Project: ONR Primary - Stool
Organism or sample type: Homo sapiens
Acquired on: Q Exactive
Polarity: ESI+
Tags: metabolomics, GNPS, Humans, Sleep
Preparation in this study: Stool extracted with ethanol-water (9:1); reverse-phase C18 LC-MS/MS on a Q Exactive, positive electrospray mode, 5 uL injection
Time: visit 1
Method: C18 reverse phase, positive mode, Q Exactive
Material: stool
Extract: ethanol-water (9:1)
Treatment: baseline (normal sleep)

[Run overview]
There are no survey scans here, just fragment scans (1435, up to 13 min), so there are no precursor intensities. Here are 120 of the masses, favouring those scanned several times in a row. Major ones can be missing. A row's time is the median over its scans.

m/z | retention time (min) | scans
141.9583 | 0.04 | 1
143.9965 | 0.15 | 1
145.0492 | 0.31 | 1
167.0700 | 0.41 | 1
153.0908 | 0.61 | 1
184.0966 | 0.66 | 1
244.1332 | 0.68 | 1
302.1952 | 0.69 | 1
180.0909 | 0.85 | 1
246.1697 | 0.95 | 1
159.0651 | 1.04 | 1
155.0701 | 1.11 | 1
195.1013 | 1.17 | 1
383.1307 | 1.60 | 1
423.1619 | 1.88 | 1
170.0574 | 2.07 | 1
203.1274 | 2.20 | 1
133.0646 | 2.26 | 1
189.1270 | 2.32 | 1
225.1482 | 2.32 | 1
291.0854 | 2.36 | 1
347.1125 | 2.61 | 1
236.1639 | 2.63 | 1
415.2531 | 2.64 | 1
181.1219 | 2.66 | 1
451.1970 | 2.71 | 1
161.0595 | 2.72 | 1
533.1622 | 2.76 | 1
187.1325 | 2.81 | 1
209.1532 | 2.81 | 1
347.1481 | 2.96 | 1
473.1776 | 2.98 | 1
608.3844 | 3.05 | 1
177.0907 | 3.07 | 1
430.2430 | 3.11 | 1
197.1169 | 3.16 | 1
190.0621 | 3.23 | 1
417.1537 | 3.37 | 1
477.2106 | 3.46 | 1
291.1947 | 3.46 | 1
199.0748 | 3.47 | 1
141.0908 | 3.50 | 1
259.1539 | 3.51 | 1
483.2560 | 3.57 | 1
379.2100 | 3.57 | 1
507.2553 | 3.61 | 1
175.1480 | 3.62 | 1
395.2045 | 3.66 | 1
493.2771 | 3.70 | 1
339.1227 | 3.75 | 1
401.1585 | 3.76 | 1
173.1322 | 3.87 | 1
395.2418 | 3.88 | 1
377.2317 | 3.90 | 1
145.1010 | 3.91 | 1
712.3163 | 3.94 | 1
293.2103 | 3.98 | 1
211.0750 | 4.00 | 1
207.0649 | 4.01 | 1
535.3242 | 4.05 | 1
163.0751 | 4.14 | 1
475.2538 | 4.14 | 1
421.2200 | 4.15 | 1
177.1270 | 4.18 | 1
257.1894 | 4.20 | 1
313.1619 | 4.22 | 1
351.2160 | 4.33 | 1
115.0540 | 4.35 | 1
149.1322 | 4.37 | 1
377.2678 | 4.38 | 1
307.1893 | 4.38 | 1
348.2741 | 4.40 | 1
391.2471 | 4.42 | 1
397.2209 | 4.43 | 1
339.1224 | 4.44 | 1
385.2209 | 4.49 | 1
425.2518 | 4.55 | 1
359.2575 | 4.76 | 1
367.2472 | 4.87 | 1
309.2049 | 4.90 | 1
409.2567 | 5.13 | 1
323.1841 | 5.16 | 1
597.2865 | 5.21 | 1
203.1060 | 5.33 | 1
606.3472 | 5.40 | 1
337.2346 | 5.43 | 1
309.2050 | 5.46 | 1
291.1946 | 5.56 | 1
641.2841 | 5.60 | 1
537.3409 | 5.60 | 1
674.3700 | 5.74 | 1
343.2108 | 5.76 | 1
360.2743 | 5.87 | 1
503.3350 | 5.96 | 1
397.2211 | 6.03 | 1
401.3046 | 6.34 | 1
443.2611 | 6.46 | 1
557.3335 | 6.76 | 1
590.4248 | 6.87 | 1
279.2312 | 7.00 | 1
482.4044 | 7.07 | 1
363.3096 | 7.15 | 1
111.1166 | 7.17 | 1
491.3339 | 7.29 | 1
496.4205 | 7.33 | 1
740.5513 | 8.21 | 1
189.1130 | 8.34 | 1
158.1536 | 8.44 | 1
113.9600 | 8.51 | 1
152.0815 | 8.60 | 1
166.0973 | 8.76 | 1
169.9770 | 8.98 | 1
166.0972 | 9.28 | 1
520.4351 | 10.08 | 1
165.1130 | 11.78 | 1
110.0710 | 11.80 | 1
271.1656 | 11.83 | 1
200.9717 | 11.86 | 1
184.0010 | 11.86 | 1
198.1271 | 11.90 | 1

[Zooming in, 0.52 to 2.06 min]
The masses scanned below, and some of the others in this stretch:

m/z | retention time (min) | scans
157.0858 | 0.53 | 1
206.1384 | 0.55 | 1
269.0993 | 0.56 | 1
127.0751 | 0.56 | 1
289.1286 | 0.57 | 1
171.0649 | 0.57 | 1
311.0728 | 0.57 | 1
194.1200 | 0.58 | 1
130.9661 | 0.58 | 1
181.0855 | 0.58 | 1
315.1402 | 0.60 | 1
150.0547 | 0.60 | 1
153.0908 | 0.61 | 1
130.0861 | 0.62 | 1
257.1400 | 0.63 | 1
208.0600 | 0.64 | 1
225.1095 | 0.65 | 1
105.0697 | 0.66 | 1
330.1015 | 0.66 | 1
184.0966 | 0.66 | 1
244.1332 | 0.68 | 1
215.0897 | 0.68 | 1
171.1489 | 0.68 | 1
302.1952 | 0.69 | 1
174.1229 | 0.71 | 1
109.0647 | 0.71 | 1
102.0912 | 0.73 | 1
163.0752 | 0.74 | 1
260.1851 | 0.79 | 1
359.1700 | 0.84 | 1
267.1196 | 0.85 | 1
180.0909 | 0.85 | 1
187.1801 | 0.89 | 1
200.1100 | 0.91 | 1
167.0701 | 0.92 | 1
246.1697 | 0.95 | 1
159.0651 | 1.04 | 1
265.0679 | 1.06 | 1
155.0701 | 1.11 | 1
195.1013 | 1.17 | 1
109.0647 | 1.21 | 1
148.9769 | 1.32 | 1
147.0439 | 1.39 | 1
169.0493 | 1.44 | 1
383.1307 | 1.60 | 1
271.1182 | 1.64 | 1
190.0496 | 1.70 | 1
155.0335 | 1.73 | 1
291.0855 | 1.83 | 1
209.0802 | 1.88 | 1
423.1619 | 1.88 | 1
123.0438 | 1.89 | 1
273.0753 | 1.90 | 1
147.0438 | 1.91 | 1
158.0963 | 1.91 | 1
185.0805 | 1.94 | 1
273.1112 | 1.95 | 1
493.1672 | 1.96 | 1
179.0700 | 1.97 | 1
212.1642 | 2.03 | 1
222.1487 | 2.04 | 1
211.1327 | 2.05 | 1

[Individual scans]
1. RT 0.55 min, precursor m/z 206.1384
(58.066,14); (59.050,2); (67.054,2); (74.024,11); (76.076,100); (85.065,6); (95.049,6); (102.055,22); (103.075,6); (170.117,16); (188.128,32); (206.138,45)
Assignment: Neutral formula C9H19NO4 ([M+H]+); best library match Dexpanthenol, SMILES CC(C)(CO)C(O)C(=O)NCCCO. (Lipids and lipid-like molecules > Fatty Acyls).
Peak assignments: 206.138 = precursor; 188.128 = C9H18NO3+ (H2O lost); 170.117 = C9H16NO2+ (2 H2O lost); 103.075 = C5H11O2+; 102.055 = C4H8NO2+; 95.049 = C6H7O+; 85.065 = C5H9O+; 76.076 = C3H10NO+; 74.024 = C2H4NO2+; 67.054 = C5H7+; 59.050 = C3H7O+; 58.066 = C3H8N+

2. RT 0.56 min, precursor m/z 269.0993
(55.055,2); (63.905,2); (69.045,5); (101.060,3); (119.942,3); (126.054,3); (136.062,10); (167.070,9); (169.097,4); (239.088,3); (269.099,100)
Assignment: Ion formula probably C11H18NaO6+. Another ion of the same compound would help confirm this.

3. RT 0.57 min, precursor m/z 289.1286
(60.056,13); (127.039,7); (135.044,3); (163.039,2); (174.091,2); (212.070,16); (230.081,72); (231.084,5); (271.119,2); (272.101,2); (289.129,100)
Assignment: Ion formula probably C14H17N4O3+. Estimated probability 0.63.
Peak assignments: 289.129 = precursor; 230.081 = C13H12NO3+ (CH5N3 lost); 212.070 = C13H10NO2+ (CH7N3O lost); 127.039 = C6H7O3+

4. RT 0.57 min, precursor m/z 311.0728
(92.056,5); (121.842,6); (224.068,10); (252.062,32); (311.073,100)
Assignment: [M+Na]+ of C12H16O8; a weak lead is Cc1occc(=O)c1OC1OC(CO)C(O)C(O)C1O or something close to it. A better scan would help confirm this. Estimated probability 0.56.
Peak assignments: 311.073 = precursor; 252.062 = C12H12O6+•; 224.068 = C11H12O5+•
Possible structures for C12H16O8 [M+Na]+ (probability): Cc1occc(=O)c1OC1OC(CO)C(O)C(O)C1O 0.30; Glucosylisomaltol, CC(=O)c1occc1OC1OC(CO)C(O)C(O)C1O 0.08; 4-(beta-d-glucopyranosyloxy)-6-methyl-2h-pyran-2-one, Cc1cc(OC2OC(CO)C(O)C(O)C2O)cc(=O)o1 0.06; none of these 0.56

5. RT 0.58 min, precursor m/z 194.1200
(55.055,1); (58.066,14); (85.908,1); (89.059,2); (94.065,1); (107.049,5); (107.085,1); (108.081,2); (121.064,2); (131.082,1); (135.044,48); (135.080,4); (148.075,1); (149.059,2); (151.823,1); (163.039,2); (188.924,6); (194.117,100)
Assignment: Likely formula C11H15NO2 ([M+H]+, ion C11H16NO2+). Estimated probability 0.87.
Peak assignments: 194.117 = precursor; 149.059 = C9H9O2+ (C2H7N lost); 135.080 = C9H11O+ (C2H5NO lost); 135.044 = C8H7O2+ (C3H9N lost); 107.049 = C7H7O+ (C4H9NO lost); 58.066 = C3H8N+
Possible structures for C11H15NO2 [M+H]+ (probability): Butyl 4-aminobenzoate, CCCCOC(=O)c1ccc(N)cc1 0.29; pentyl pyridine-4-carboxylate, CCCCCOC(=O)c1ccncc1 0.07; none of these 0.64

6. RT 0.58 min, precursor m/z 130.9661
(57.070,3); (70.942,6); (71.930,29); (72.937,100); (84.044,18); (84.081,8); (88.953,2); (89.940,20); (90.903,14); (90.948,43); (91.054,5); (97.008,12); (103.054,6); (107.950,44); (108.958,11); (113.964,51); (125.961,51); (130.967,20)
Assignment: Reads as inorganic or metal-containing ion. Estimated probability 0.80.

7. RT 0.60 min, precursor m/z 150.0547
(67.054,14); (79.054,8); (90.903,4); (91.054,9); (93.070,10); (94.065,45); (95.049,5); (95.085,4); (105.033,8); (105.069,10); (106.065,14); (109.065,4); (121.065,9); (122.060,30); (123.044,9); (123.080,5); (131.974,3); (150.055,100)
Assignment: Composition C8H8NO2+; not identified further. Estimated probability 1.00.
Peak assignments: 150.055 = precursor; 123.044 = C7H7O2+ (HCN lost); 122.060 = C7H8NO+ (CO lost); 106.065 = C7H8N+ (CO2 lost); 105.033 = C7H5O+ (CH3NO lost); 95.049 = C6H7O+ (C2HNO lost); 94.065 = C6H8N+ (C2O2 lost); 91.054 = C7H7+ (CHNO2 lost); 79.054 = C6H7+ (C2HNO2 lost); 67.054 = C5H7+ (C3HNO2 lost)

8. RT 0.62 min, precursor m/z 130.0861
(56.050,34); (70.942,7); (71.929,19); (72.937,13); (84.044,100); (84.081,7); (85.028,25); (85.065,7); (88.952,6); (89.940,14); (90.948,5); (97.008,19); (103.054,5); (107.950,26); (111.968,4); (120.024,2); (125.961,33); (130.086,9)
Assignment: Likely formula C6H11NO2 ([M+H]+, ion C6H12NO2+). Estimated probability 0.80.
Peak assignments: 130.086 = precursor; 85.065 = C5H9O+ (CH3NO lost); 85.028 = C4H5O2+ (C2H7N lost); 84.081 = C5H10N+ (CH2O2 lost); 84.044 = C4H6NO+ (C2H6O lost); 56.050 = C3H6N+ (C3H6O2 lost)

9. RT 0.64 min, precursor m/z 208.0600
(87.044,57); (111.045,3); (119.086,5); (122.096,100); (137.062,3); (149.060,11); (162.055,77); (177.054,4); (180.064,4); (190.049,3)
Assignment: Likely formula C10H9NO4 ([M+H]+, ion C10H10NO4+). Estimated probability 0.92.
Peak assignments: 162.055 = C9H8NO2+ (CH2O2 lost); 149.060 = C9H9O2+ (CHNO2 lost); 87.044 = C4H7O2+
Possible structures for C10H9NO4 [M+H]+ (probability): 2-(5,6-dihydroxy-1H-indol-3-yl)acetic acid, O=C(O)Cc1c[nH]c2cc(O)c(O)cc12 0.04; JS-1, O=C(O)C1Cc2cc(O)c(O)cc2C=N1 0.03; 6,7-dihydro-5H-[1,3]dioxolo[4,5-f]indole-6-carboxylic acid, O=C(O)C1Cc2cc3c(cc2N1)OCO3 0.03; none of these 0.90

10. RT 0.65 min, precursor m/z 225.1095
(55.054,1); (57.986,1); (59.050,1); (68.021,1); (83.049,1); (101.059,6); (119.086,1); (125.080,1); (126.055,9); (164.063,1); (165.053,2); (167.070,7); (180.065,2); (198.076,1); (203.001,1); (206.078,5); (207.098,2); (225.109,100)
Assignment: Low-mass fragments fit 101.059 C5H9O2+, 83.049 C5H7O+, 59.050 C3H7O+, 55.054 C4H7+. No formula scored well. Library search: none.

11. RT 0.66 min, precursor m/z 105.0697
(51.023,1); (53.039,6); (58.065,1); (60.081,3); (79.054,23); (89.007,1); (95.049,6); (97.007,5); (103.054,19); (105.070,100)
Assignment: Composition C8H9+; not identified further.

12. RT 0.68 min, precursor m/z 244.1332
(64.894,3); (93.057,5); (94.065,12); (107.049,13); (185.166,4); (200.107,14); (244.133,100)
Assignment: Ion formula probably C15H18NO2+. Estimated probability 0.53.
Peak assignments: 244.133 = precursor; 200.107 = C13H14NO+ (C2H4O lost); 107.049 = C7H7O+; 94.065 = C6H8N+; 93.057 = C6H7N+•

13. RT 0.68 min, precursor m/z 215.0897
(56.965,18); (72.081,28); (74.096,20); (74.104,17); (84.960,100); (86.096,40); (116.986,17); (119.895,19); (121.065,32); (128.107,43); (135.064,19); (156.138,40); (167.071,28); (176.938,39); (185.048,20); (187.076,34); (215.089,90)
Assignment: Low-mass fragments fit 121.065 C8H9O+, 72.081 C4H10N+. No formula scored well. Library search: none.

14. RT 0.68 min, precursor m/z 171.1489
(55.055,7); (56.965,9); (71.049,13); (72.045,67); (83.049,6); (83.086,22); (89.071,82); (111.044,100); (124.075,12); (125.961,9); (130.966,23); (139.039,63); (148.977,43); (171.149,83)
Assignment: Composition C9H19N2O+; not identified further.

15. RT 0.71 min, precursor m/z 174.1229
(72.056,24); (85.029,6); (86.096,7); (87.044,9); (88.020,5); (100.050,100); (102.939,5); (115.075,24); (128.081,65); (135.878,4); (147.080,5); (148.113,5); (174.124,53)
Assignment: Likely formula C7H15N3O2 ([M+H]+, ion C7H16N3O2+). A better scan would help confirm this. Estimated probability 0.78.
Peak assignments: 174.124 = precursor; 128.081 = C5H10N3O+ (C2H6O lost); 115.075 = C6H11O2+ (CH5N3 lost); 100.050 = C3H6N3O+ (C4H10O lost); 87.044 = C4H7O2+ (C3H9N3 lost); 86.096 = C5H12N+ (C2H4N2O2 lost); 85.029 = C4H5O2+ (C3H11N3 lost)
Possible structures for C7H15N3O2 [M+H]+ (probability): 5-ethoxy-4-ethyl-1-methyl-1,2,4-triazolidin-3-one, CCOC1N(C)NC(=O)N1CC 0.10; 5-ethoxy-4-ethyl-2-methyl-3H-1,2,4-triazol-3-ol, CCOC1=NN(C)C(O)N1CC 0.04; methyl 2-methylimino-2-(2-propan-2-ylhydrazinyl)acetate, CN=C(NNC(C)C)C(=O)OC 0.03; none of these 0.83

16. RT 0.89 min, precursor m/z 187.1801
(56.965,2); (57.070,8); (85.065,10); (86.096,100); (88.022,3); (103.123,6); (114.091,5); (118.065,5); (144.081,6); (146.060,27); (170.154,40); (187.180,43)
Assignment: Likely formula C10H22N2O ([M+H]+, ion C10H23N2O+). Estimated probability 0.99. Class: Carboximidic acids and derivatives.
Peak assignments: 187.180 = precursor; 170.154 = C10H20NO+ (NH3 lost); 114.091 = C6H12NO+ (C4H11N lost); 103.123 = C5H15N2+ (C5H8O lost); 86.096 = C5H12N+; 85.065 = C5H9O+; 57.070 = C4H9+
Possible structures for C10H22N2O [M+H]+ (probability): C5:0 Cadaverine, CCCCC(=O)NCCCCCN (in silico) 0.08; N-(5-aminopentyl)-3-methylbutanamide, CC(C)CC(=O)NCCCCCN (in silico) 0.04; none of these 0.88

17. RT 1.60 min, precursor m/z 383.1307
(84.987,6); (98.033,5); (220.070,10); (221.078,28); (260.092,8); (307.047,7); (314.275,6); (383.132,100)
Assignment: Ion formula probably C16H24NaO9+. Estimated probability 0.87.
Peak assignments: 383.132 = precursor; 221.078 = C10H14NaO4+; 220.070 = C10H13NaO4+•

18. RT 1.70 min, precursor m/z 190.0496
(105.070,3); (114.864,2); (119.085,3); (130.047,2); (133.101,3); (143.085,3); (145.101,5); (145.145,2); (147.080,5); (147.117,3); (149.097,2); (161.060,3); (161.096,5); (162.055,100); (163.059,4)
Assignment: Likely formula C10H7NO3 ([M+H]+, ion C10H8NO3+). Estimated probability 0.90.
Peak assignments: 162.055 = C9H8NO2+ (CO lost)
Possible structures (probability): Kynurenic acid, O=C(O)c1cc(=O)c2ccccc2[nH]1 as [M+H]+ 0.39; 2-oxo-3-phenyl-1,3-oxazol-3-ium-3-carbaldehyde, O=C[N+]1(c2ccccc2)C=COC1=O as [M]+ 0.04; (8-hydroxyquinolin-2-yl) formate, O=COc1ccc2cccc(O)c2n1 as [M+H]+ 0.04; none of these 0.53

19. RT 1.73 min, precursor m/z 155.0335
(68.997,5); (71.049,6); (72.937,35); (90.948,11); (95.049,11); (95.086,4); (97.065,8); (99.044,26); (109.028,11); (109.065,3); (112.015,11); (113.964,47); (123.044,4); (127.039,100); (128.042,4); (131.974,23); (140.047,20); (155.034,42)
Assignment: Likely formula C7H6O4 ([M+H]+, ion C7H7O4+). Estimated probability 0.95.
Peak assignments: 155.034 = precursor; 127.039 = C6H7O3+ (CO lost); 112.015 = C5H4O3+•; 109.028 = C6H5O2+ (CH2O2 lost); 99.044 = C5H7O2+ (C2O2 lost); 71.049 = C4H7O+ (C3O3 lost); 68.997 = C3HO2+ (C4H6O2 lost)

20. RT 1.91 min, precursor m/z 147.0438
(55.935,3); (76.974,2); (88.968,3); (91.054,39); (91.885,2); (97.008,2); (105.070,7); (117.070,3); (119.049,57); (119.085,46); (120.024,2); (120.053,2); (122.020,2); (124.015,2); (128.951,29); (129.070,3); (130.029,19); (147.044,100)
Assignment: Composition C9H7O2+; not identified further. May be an in-source fragment.

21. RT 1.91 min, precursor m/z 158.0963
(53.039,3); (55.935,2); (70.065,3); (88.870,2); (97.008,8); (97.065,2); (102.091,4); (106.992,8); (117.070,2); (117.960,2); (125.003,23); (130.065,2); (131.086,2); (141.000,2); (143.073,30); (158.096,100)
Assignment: Composition C11H12N+; not identified further.

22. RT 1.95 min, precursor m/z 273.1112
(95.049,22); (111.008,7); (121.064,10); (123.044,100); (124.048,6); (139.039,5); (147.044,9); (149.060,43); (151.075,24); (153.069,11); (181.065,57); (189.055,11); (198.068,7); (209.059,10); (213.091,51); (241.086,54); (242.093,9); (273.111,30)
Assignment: Likely formula C16H16O4 ([M+H]+, ion C16H17O4+). Estimated probability 0.99. Class: Stilbenes.
Peak assignments: 273.111 = precursor; 241.086 = C15H13O3+ (CH4O lost); 213.091 = C14H13O2+ (C2H4O2 lost); 209.059 = C14H9O2+; 189.055 = C11H9O3+ (C5H8O lost); 181.065 = C13H9O+ (C3H8O3 lost); 153.069 = C12H9+; 151.075 = C9H11O2+; 149.060 = C9H9O2+; 147.044 = C9H7O2+; 139.039 = C7H7O3+; 123.044 = C7H7O2+; 121.064 = C8H9O+; 111.008 = C5H3O3+; 95.049 = C6H7O+

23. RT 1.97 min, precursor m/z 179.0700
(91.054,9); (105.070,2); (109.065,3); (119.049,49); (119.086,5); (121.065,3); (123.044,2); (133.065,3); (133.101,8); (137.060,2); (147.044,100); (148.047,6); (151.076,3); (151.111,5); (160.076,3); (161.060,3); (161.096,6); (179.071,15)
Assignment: [M+H]+ of C10H10O3; a weak lead is Methyl 4-hydroxycinnamate, COC(=O)C=Cc1ccc(O)cc1 or something close to it. Estimated probability 0.52.
Peak assignments: 179.071 = precursor; 147.044 = C9H7O2+ (CH4O lost); 119.049 = C8H7O+ (C2H4O2 lost); 91.054 = C7H7+ (C3H4O3 lost)
Possible structures for C10H10O3 [M+H]+ (probability): Methyl 4-hydroxycinnamate, COC(=O)C=Cc1ccc(O)cc1 0.39; Coniferyl aldehyde, COc1cc(C=CC=O)ccc1O 0.07; none of these 0.54

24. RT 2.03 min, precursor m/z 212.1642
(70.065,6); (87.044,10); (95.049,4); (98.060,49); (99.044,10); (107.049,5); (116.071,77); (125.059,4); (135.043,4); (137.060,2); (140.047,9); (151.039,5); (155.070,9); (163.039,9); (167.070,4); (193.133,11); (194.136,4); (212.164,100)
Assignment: Likely formula C12H21NO2 ([M+H]+, ion C12H22NO2+). Estimated probability 0.76.
Peak assignments: 212.164 = precursor; 125.059 = C7H9O2+ (C5H13N lost); 116.071 = C5H10NO2+ (C7H12 lost); 107.049 = C7H7O+; 99.044 = C5H7O2+; 98.060 = C5H8NO+; 95.049 = C6H7O+; 87.044 = C4H7O2+; 70.065 = C4H8N+
Possible structures for C12H21NO2 [M+H]+ (probability): 4-[2-(cyclohexen-1-yl)ethylamino]butanoic acid, O=C(O)CCCNCCC1=CCCCC1 0.14; none of these 0.86

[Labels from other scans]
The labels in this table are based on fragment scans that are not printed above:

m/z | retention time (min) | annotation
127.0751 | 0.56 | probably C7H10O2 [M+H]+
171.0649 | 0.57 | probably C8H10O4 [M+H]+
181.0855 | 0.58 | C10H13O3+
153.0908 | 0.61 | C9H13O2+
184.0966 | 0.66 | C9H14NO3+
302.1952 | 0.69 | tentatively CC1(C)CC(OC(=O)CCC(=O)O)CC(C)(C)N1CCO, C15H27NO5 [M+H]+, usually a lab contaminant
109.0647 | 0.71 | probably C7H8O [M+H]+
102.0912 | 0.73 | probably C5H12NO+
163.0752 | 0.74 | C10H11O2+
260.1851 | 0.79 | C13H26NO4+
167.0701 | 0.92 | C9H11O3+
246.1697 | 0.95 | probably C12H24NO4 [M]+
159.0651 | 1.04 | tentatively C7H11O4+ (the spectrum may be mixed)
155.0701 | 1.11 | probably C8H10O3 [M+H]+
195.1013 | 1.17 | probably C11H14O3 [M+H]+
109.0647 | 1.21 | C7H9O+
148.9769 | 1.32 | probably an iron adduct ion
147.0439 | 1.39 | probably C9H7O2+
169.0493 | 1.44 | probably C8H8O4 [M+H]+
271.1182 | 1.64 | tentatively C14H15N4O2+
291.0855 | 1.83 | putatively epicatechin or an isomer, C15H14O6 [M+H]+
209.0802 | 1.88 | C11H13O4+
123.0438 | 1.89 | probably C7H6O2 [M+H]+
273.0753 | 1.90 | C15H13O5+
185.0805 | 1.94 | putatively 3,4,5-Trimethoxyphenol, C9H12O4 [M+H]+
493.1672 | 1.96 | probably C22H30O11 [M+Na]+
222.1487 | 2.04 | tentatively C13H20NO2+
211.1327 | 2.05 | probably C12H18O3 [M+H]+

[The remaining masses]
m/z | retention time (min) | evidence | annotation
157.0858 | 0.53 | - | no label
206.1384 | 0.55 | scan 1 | putatively Dexpanthenol, C9H19NO4 [M+H]+
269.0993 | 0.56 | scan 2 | tentatively C11H18NaO6+
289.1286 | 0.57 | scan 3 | tentatively C14H17N4O3+
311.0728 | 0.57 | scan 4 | tentatively Cc1occc(=O)c1OC1OC(CO)C(O)C(O)C1O or an isomer, C12H16O8 [M+Na]+
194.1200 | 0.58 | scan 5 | probably C11H15NO2 [M+H]+
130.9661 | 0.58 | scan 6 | probably an inorganic or metal-containing ion
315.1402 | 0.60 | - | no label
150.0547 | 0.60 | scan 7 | C8H8NO2+
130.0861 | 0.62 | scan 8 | probably C6H11NO2 [M+H]+
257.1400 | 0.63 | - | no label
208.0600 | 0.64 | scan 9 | probably C10H9NO4 [M+H]+
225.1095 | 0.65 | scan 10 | no label
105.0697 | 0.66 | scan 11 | probably C8H9+
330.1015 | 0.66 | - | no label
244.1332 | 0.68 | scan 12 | tentatively C15H18NO2+
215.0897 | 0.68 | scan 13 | no label
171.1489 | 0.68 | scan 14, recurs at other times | probably C9H19N2O+ (perhaps background, or a peak's tail)
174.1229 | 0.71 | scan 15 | probably C7H15N3O2 [M+H]+
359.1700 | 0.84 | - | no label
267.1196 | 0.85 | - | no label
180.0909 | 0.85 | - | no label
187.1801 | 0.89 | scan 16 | probably C10H22N2O [M+H]+
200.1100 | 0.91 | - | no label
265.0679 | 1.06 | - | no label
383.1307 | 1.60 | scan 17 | tentatively C16H24NaO9+
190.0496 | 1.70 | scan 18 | probably C10H7NO3 [M+H]+
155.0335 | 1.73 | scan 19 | probably C7H6O4 [M+H]+
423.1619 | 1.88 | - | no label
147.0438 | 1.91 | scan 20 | probably C9H7O2+
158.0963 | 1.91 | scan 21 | probably C11H12N+
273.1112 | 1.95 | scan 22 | probably C16H16O4 [M+H]+
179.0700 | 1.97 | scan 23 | tentatively Methyl 4-hydroxycinnamate or an isomer, C10H10O3 [M+H]+
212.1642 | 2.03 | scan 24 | probably C12H21NO2 [M+H]+